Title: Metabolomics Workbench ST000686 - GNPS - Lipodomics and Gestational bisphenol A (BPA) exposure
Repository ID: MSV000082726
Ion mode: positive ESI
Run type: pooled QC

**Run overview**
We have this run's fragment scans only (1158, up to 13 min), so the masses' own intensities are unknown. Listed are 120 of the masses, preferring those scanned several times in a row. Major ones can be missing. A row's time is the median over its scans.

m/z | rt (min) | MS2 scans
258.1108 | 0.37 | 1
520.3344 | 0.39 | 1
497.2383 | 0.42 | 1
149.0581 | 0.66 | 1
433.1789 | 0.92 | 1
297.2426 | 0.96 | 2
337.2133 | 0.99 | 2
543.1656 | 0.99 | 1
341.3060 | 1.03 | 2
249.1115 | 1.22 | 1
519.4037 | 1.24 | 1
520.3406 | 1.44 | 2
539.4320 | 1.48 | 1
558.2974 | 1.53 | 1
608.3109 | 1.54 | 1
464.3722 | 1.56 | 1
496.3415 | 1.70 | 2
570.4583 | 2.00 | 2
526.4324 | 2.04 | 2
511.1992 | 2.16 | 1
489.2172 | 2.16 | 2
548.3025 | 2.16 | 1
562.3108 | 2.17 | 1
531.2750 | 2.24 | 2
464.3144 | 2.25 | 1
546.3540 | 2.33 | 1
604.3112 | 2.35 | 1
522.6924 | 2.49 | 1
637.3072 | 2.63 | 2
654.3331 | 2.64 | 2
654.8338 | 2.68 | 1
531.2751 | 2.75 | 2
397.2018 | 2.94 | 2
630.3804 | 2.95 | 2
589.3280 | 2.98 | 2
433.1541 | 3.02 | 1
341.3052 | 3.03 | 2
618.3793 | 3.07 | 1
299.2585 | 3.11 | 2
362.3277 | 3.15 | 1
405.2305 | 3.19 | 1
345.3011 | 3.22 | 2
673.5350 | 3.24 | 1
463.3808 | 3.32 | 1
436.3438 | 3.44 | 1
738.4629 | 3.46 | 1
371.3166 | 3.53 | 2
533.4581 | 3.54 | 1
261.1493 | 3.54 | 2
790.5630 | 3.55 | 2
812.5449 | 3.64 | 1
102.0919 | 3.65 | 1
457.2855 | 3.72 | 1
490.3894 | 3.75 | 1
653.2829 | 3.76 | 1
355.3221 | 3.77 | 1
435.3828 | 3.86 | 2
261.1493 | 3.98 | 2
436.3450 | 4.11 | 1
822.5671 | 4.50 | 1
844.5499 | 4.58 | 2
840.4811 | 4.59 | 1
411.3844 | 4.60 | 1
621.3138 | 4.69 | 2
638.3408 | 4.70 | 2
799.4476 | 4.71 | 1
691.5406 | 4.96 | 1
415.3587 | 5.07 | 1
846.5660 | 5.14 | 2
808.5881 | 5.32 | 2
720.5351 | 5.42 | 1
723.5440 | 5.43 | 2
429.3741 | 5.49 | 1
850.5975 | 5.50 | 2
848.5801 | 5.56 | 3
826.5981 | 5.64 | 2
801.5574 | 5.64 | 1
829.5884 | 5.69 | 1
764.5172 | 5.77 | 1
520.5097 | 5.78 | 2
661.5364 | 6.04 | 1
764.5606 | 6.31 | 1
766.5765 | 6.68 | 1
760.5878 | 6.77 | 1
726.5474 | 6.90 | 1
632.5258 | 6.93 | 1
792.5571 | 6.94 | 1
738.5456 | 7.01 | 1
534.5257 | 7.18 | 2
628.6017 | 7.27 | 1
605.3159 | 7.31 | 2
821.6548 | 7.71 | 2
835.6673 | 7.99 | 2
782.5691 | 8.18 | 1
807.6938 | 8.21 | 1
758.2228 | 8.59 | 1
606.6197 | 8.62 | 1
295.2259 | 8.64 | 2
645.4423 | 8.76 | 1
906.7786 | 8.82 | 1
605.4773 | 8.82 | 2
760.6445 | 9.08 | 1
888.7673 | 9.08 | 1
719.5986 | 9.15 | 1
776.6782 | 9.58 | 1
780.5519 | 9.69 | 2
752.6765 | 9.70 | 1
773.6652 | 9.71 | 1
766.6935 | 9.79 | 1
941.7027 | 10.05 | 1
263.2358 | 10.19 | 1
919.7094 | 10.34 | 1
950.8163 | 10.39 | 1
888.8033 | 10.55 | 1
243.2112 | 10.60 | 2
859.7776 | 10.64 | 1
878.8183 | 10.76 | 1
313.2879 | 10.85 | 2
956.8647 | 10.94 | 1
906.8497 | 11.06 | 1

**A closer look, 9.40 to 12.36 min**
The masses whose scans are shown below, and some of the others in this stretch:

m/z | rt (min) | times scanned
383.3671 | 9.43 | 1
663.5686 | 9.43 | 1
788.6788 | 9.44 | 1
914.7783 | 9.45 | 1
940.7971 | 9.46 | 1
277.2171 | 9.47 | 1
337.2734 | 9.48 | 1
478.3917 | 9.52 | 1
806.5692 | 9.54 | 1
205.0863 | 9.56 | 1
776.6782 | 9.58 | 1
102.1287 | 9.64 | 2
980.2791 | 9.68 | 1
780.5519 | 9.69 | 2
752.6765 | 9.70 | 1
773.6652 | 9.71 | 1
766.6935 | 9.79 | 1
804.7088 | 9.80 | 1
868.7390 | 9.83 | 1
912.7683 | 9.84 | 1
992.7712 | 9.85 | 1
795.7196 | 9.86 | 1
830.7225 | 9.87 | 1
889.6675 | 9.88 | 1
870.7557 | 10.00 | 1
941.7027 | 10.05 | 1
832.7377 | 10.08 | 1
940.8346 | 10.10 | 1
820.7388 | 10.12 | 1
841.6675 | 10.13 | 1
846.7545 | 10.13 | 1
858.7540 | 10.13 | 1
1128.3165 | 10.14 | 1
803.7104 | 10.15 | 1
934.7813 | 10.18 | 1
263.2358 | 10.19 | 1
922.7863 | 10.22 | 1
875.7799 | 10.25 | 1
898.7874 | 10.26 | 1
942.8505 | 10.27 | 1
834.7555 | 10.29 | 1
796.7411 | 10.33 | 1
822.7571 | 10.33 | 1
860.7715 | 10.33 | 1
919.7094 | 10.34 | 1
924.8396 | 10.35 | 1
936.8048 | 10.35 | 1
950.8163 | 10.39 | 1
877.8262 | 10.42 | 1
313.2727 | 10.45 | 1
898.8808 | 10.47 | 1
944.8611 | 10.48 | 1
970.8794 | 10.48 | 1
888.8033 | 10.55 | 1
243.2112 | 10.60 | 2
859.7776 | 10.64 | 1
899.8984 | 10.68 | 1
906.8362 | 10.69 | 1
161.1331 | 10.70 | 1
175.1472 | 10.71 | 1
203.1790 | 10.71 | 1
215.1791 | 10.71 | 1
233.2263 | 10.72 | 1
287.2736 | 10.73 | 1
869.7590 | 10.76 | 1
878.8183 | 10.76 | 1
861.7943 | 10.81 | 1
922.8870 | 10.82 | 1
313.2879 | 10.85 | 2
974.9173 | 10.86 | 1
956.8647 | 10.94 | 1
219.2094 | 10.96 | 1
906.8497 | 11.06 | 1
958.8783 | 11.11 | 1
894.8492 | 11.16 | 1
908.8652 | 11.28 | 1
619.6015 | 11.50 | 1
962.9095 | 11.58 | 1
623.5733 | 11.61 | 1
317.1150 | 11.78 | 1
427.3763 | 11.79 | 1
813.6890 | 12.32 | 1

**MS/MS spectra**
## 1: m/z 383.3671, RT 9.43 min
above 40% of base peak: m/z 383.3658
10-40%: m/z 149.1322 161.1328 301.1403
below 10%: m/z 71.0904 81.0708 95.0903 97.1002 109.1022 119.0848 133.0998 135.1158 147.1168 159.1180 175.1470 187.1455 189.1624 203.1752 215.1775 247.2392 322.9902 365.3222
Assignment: Composition C28H47+; not identified further.
Chance of each structure:
- Campesterol, CC(C)C(C)CCC(C)C1CCC2C3CC=C4CC(O)CCC4(C)C3CCC12C as [M+H-H2O]+: 10%
- C=C1CCC2(C)C(=CCC3C2CCC2(C)C(C(C)CCCC(C)C)CCC32)C1 as [M+H]+: 7%
- 6alpha-hydroxycampestanol, CC(C)C(C)CCC(C)C1CCC2C3CC(O)C4CC(O)CCC4(C)C3CCC12C as [M+H-2H2O]+: 4%
- other: 79%

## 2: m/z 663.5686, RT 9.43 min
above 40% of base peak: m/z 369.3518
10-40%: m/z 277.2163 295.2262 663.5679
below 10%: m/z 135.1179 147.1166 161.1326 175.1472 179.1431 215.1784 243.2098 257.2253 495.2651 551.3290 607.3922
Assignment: Ion C45H75O3+, likely [M+H]+ of C45H74O3; structure open.
Chance of each structure for C45H74O3 [M+H]+:
- CCCCCc1oc(CCCCCCC(=O)OC2CCC3(C)C(=CCC4C3CCC3(C)C(C(C)CCCC(C)C)CCC43)C2)c(C)c1C: 14%
- other: 86%

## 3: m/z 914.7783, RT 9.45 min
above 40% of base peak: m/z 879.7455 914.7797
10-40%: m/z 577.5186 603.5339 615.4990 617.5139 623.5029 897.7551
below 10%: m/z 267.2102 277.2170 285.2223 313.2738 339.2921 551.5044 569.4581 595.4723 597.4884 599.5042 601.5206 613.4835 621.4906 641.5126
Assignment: Mass differences fit NH3 to 897.7551. Ion formula probably C57H104NO7+.

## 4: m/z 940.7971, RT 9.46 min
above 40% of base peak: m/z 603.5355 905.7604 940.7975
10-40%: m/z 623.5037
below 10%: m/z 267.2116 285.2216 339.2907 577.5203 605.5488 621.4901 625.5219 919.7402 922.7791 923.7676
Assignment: Mass differences fit H2O + NH3 to 905.7604. Assigned ions: 905.7604 C59H101O6+, 603.5355 C39H71O4+. Ion formula probably C59H106NO7+.

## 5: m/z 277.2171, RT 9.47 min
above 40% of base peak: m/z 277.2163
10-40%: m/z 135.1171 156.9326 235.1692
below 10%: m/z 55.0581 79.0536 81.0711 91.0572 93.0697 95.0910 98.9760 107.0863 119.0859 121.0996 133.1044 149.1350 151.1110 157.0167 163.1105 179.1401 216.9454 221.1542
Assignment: Mass differences fit C3H6 to 235.1692, C4H8 to 221.1542. Peaks explained: 235.1692 C15H23O2+, 221.1542 C14H21O2+, 151.1110 C10H15O+, 135.1171 C10H15+, 119.0859 C9H11+, 81.0711 C6H9+. Composition C18H29O2+; not identified further.

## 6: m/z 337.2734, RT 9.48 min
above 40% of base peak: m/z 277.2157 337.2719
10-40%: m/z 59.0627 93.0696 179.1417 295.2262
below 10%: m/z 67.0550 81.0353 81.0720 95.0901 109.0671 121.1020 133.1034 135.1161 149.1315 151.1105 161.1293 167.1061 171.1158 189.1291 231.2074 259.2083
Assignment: Mass differences fit C3H6 to 295.2262. Low-mass fragments fit 121.1020 C9H13+, 93.0696 C7H9+, 67.0550 C5H7+.

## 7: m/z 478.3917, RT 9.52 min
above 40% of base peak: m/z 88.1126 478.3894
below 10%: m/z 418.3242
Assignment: Ion formula probably C29H52NO4+. A better scan would help confirm this.

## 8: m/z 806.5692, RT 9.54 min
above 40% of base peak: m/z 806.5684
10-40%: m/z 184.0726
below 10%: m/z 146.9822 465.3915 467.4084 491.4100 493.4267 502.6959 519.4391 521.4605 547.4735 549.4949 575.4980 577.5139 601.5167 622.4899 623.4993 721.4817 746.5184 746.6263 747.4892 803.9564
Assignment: Fragment formulas: 467.4084 C29H55O4+, 184.0726 C5H15NO4P+. Ion C46H81NO8P+, likely [M+H]+ of C46H80NO8P; structure open.

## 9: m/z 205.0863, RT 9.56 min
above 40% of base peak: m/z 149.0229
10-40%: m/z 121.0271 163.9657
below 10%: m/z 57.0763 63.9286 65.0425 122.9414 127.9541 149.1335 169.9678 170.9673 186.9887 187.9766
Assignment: Mass differences fit C4H8 to 149.0229. [M+H-H2O]+ of C12H14O4; probably Monobutyl phthalate, CCCCOC(=O)c1ccccc1C(=O)O or a near isomer. Class: Benzene and substituted derivatives.
Chance of each structure for C12H14O4 [M+H-H2O]+:
- Monobutyl phthalate, CCCCOC(=O)c1ccccc1C(=O)O: 39%
- other: 61%

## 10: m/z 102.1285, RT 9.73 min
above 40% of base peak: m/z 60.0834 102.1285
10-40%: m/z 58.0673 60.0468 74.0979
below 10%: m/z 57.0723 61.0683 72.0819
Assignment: Mass differences fit C2H4 to 74.0979. Ion formula probably C6H16N+.

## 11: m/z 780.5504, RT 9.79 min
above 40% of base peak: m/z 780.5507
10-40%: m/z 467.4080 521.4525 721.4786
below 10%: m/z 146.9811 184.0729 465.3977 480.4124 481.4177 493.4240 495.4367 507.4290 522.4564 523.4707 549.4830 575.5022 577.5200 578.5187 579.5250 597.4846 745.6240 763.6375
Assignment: Mass differences fit C3H9N to 721.4786. Probably PC 34:2, C42H80NO8P, as [M+Na]+.

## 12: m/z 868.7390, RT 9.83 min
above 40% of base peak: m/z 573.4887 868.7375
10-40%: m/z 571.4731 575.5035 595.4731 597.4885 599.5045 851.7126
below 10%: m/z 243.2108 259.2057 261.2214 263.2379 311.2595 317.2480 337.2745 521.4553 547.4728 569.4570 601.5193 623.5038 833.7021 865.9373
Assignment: Lipid: TG 52:6 (C55H94O6, [M+NH4]+).

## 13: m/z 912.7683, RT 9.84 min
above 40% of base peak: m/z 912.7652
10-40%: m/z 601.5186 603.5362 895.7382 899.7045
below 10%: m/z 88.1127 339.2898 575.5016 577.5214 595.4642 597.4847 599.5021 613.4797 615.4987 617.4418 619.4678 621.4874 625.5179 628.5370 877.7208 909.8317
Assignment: Mass differences fit NH3 to 895.7382. Ion formula probably C57H102NO7+.

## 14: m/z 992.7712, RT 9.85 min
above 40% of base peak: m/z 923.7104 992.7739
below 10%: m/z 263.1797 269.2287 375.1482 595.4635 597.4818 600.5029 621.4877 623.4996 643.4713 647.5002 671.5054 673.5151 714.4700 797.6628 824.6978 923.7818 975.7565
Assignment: Fragments: 923.7104 C61H95O6+, 671.5054 C45H67O4+, 647.5002 C43H67O4+, 643.4713 C43H63O4+. Ion C65H102NO6+, likely [M+NH4]+ of C65H98O6; structure open. Class: Glycerolipids.

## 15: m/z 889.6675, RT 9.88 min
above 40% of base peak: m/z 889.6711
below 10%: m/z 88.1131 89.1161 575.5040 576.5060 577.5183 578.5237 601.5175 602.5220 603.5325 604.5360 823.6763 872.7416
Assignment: Comes out with scan 12, and the two masses fit one molecule, C55H94O6, as [M+NH4]+ there and [M+K]+ here. That would make the ion C55H94KO6+.

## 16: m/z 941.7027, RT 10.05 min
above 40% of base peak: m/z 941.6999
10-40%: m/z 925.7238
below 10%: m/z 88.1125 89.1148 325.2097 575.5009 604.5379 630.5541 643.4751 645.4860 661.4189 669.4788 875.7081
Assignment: Ion formula probably C59H98KO6+. This ion alone may not settle the call.

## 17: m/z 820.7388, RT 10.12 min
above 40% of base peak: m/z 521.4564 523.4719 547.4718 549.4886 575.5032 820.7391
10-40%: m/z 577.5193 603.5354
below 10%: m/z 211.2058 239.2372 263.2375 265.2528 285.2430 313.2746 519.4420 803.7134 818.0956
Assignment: Lipid: TG 48:2 (C51H94O6, [M+NH4]+).

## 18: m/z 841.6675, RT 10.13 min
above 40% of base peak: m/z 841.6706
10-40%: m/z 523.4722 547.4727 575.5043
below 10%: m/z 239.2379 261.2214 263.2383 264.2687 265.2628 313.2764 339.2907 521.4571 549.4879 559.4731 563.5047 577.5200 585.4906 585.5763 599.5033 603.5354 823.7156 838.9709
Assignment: Appears at about the same time as scan 17, and together they fit one molecule, C51H94O6, as [M+NH4]+ there and [M+K]+ here. So this ion is probably C51H94KO6+.

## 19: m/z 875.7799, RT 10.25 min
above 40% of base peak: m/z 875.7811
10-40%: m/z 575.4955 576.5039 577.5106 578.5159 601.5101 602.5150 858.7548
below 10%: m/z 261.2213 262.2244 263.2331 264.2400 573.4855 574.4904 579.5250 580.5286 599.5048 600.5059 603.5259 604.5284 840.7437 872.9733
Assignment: Mass differences fit NH3 to 858.7548. Ion formula probably C54H103N2O6+.
Chance of each structure for C54H99NO6 [M+NH4]+:
- CCCCCC=CCC=CCCCCCCCC(=O)OC(COC(=O)CCCCCCCC=CCCCCCCCN)COC(=O)CCCCCCCCCCCCCCC (in silico): 7%
- CCCCCC=CCC=CCCCCCCCC(=O)OCC(COC(=O)CCCCCCCC=CCCCCCCCN)OC(=O)CCCCCCCCCCCCCCC (in silico): 4%
- other: 89%

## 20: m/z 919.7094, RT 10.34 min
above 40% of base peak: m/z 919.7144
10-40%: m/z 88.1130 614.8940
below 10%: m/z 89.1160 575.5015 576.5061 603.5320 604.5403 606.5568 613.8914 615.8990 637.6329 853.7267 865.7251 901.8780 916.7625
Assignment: Ion formula probably C57H100KO6+. This ion alone may not settle the call.

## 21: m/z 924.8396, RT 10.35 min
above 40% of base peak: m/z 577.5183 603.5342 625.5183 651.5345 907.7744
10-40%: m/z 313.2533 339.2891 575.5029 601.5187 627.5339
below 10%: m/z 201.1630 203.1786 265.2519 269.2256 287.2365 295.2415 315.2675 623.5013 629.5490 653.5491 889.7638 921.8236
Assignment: Ion formula probably C60H110NO5+. This ion alone may not settle the call.

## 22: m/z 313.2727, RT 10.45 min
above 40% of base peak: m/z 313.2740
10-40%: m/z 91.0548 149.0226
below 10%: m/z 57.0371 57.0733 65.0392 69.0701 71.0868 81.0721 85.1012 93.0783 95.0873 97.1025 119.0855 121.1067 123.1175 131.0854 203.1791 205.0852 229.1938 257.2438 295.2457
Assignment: Peaks explained: 119.0855 C9H11+, 91.0548 C7H7+, 71.0868 C5H11+, 69.0701 C5H9+. Composition C19H37O3+; not identified further.

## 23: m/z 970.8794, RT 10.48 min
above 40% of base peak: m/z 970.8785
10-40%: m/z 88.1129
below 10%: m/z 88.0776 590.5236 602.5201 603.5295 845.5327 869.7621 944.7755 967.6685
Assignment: Ion formula probably C62H116NO6+. Class: Glycerolipids.

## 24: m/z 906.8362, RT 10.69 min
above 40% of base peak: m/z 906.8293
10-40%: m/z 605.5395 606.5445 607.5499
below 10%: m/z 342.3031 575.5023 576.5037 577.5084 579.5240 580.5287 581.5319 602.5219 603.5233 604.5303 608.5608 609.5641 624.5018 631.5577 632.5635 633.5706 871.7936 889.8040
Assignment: Ion formula probably C57H110NO6+. The selected precursor is its M+2 isotope peak.

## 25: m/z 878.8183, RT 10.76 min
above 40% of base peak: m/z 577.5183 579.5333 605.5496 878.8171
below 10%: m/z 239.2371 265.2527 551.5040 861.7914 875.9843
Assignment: triacylglycerol; TG 52:1; C55H104O6; [M+NH4]+.

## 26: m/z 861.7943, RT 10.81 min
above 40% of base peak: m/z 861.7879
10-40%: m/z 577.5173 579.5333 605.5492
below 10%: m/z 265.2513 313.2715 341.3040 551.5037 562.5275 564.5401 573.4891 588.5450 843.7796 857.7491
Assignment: Comes out with scan 25, and together they fit one molecule, C55H104O6, as [M+NH4]+ there and [M+H]+ here. The ion is then C55H105O6+.

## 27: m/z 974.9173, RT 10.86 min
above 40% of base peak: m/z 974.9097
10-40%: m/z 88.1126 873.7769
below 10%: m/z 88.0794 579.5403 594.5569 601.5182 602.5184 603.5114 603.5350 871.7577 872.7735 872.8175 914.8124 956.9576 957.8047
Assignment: Ion formula probably C62H120NO6+. A better scan would help confirm this.

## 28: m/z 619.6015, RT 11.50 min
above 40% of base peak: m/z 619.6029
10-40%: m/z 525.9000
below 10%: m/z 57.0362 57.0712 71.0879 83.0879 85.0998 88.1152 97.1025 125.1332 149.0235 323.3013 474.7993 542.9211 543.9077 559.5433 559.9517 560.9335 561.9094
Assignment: Likely inorganic or metal-containing ion.

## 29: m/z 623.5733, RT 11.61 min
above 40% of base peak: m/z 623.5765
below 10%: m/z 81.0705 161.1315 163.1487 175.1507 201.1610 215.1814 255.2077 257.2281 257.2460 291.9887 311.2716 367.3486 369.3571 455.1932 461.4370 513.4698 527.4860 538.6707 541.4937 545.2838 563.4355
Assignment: Low-mass fragments fit 163.1487 C12H19+, 81.0705 C6H9+. Ranked ion formulas (unconfirmed): C38H75N2O4+, score 0.70.

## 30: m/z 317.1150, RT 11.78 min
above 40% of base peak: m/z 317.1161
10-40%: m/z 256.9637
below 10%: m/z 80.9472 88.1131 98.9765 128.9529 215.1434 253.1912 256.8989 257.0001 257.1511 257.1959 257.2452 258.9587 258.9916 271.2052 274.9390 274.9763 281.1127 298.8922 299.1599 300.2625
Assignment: Low-mass fragments fit 88.1131 C5H14N+.

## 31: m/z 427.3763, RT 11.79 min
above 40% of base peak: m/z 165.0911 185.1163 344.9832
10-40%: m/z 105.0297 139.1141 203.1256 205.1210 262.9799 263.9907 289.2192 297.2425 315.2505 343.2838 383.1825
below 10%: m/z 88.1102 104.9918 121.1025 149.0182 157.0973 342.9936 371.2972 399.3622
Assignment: Ion formula probably C26H51O4+.

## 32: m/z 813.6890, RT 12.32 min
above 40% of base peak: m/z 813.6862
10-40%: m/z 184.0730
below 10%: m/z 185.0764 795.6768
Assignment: Probably SM 42:2;O2, C47H93N2O6P, as [M+H]+.

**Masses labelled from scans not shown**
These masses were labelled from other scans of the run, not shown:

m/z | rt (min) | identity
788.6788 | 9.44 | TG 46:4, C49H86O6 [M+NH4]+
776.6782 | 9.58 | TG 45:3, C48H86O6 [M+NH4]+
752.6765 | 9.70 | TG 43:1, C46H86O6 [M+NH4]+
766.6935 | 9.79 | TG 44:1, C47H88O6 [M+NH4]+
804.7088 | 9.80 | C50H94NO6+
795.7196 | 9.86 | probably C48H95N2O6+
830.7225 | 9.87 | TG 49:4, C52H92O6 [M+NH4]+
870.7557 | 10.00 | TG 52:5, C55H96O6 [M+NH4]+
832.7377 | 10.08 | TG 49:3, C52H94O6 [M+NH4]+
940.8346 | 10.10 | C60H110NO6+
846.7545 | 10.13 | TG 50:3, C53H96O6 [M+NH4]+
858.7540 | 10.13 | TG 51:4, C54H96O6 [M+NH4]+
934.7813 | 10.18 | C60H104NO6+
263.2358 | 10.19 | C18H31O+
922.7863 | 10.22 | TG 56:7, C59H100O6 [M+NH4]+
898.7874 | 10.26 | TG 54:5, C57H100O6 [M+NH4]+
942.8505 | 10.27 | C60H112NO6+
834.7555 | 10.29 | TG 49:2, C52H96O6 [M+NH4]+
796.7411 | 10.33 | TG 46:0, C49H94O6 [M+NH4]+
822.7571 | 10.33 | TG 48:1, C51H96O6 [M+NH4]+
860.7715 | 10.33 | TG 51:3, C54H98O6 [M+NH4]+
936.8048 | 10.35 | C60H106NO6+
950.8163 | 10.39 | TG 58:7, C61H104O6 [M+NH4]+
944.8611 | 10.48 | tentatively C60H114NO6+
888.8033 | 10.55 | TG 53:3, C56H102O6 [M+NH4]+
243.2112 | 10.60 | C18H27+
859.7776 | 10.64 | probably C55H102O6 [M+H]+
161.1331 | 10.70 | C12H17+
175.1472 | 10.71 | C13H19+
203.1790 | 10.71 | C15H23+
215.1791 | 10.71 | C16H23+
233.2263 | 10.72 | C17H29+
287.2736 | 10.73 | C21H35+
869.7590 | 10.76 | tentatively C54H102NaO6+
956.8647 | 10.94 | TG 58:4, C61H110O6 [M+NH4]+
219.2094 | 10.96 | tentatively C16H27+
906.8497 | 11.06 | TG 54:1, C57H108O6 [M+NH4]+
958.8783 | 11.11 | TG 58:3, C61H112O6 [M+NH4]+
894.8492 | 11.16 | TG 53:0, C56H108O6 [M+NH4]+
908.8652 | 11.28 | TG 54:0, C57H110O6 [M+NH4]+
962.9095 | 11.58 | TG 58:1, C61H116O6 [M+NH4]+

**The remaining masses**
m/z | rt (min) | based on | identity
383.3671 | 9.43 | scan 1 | C28H47+
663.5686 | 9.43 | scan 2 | probably C45H74O3 [M+H]+
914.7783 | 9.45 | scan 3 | tentatively C57H104NO7+
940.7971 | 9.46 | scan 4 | tentatively C59H106NO7+
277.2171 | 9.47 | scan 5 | probably C18H29O2+
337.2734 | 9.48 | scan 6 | unknown
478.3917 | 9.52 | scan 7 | tentatively C29H52NO4+
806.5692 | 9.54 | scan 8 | probably C46H80NO8P [M+H]+
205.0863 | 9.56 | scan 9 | likely Monobutyl phthalate or an isomer, C12H14O4 [M+H-H2O]+, usually a lab contaminant
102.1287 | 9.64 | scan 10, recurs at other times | tentatively C6H16N+ (perhaps background, or a peak's tail)
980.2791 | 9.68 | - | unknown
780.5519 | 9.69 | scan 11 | likely PC 34:2, C42H80NO8P [M+Na]+
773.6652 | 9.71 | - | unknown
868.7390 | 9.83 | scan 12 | TG 52:6, C55H94O6 [M+NH4]+
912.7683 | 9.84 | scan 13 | tentatively C57H102NO7+
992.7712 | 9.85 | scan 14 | probably C65H98O6 [M+NH4]+
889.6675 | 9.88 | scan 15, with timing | probably [M+K]+ of the molecule that gives 868.7390 (TG 52:6)
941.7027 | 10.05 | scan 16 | tentatively C59H98KO6+
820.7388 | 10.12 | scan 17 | TG 48:2, C51H94O6 [M+NH4]+
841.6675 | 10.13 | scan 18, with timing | probably [M+K]+ of the molecule that gives 820.7388 (TG 48:2)
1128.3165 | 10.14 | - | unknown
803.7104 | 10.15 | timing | probably [M+H]+ of the molecule that gives 820.7388 (TG 48:2)
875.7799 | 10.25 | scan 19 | tentatively C54H103N2O6+
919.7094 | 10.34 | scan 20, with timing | probably [M+K]+ of the molecule that gives 898.7874 (TG 54:5)
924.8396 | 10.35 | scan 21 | tentatively C60H110NO5+
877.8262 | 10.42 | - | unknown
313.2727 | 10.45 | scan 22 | probably C19H37O3+
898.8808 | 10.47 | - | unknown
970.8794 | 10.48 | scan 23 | tentatively C62H116NO6+
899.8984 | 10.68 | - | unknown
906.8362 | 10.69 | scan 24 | perhaps an isotope peak of C57H110NO6+
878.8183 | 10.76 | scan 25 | TG 52:1, C55H104O6 [M+NH4]+
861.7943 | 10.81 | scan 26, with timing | probably [M+H]+ of the molecule that gives 878.8183 (TG 52:1)
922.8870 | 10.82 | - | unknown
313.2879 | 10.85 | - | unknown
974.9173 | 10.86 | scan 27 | tentatively C62H120NO6+
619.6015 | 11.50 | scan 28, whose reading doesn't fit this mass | unknown
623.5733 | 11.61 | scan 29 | unknown
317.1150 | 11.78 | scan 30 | unknown
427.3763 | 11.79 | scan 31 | tentatively C26H51O4+
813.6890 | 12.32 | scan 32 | likely SM 42:2;O2, C47H93N2O6P [M+H]+

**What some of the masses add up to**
- At 9.83 min, 2 masses probably come from one molecule, TG 52:6 (C55H94O6): 868.7390 [M+NH4]+ and 889.6675 [M+K]+.
- At 10.12 min, 3 masses probably come from one molecule, TG 48:2 (C51H94O6): 820.7388 [M+NH4]+, 803.7104 [M+H]+ and 841.6675 [M+K]+.
- At 10.26 min, 2 masses probably come from one molecule, TG 54:5 (C57H100O6): 898.7874 [M+NH4]+ and 919.7094 [M+K]+.
- At 10.76 min, 2 masses probably come from one molecule, TG 52:1 (C55H104O6): 878.8183 [M+NH4]+ and 861.7943 [M+H]+.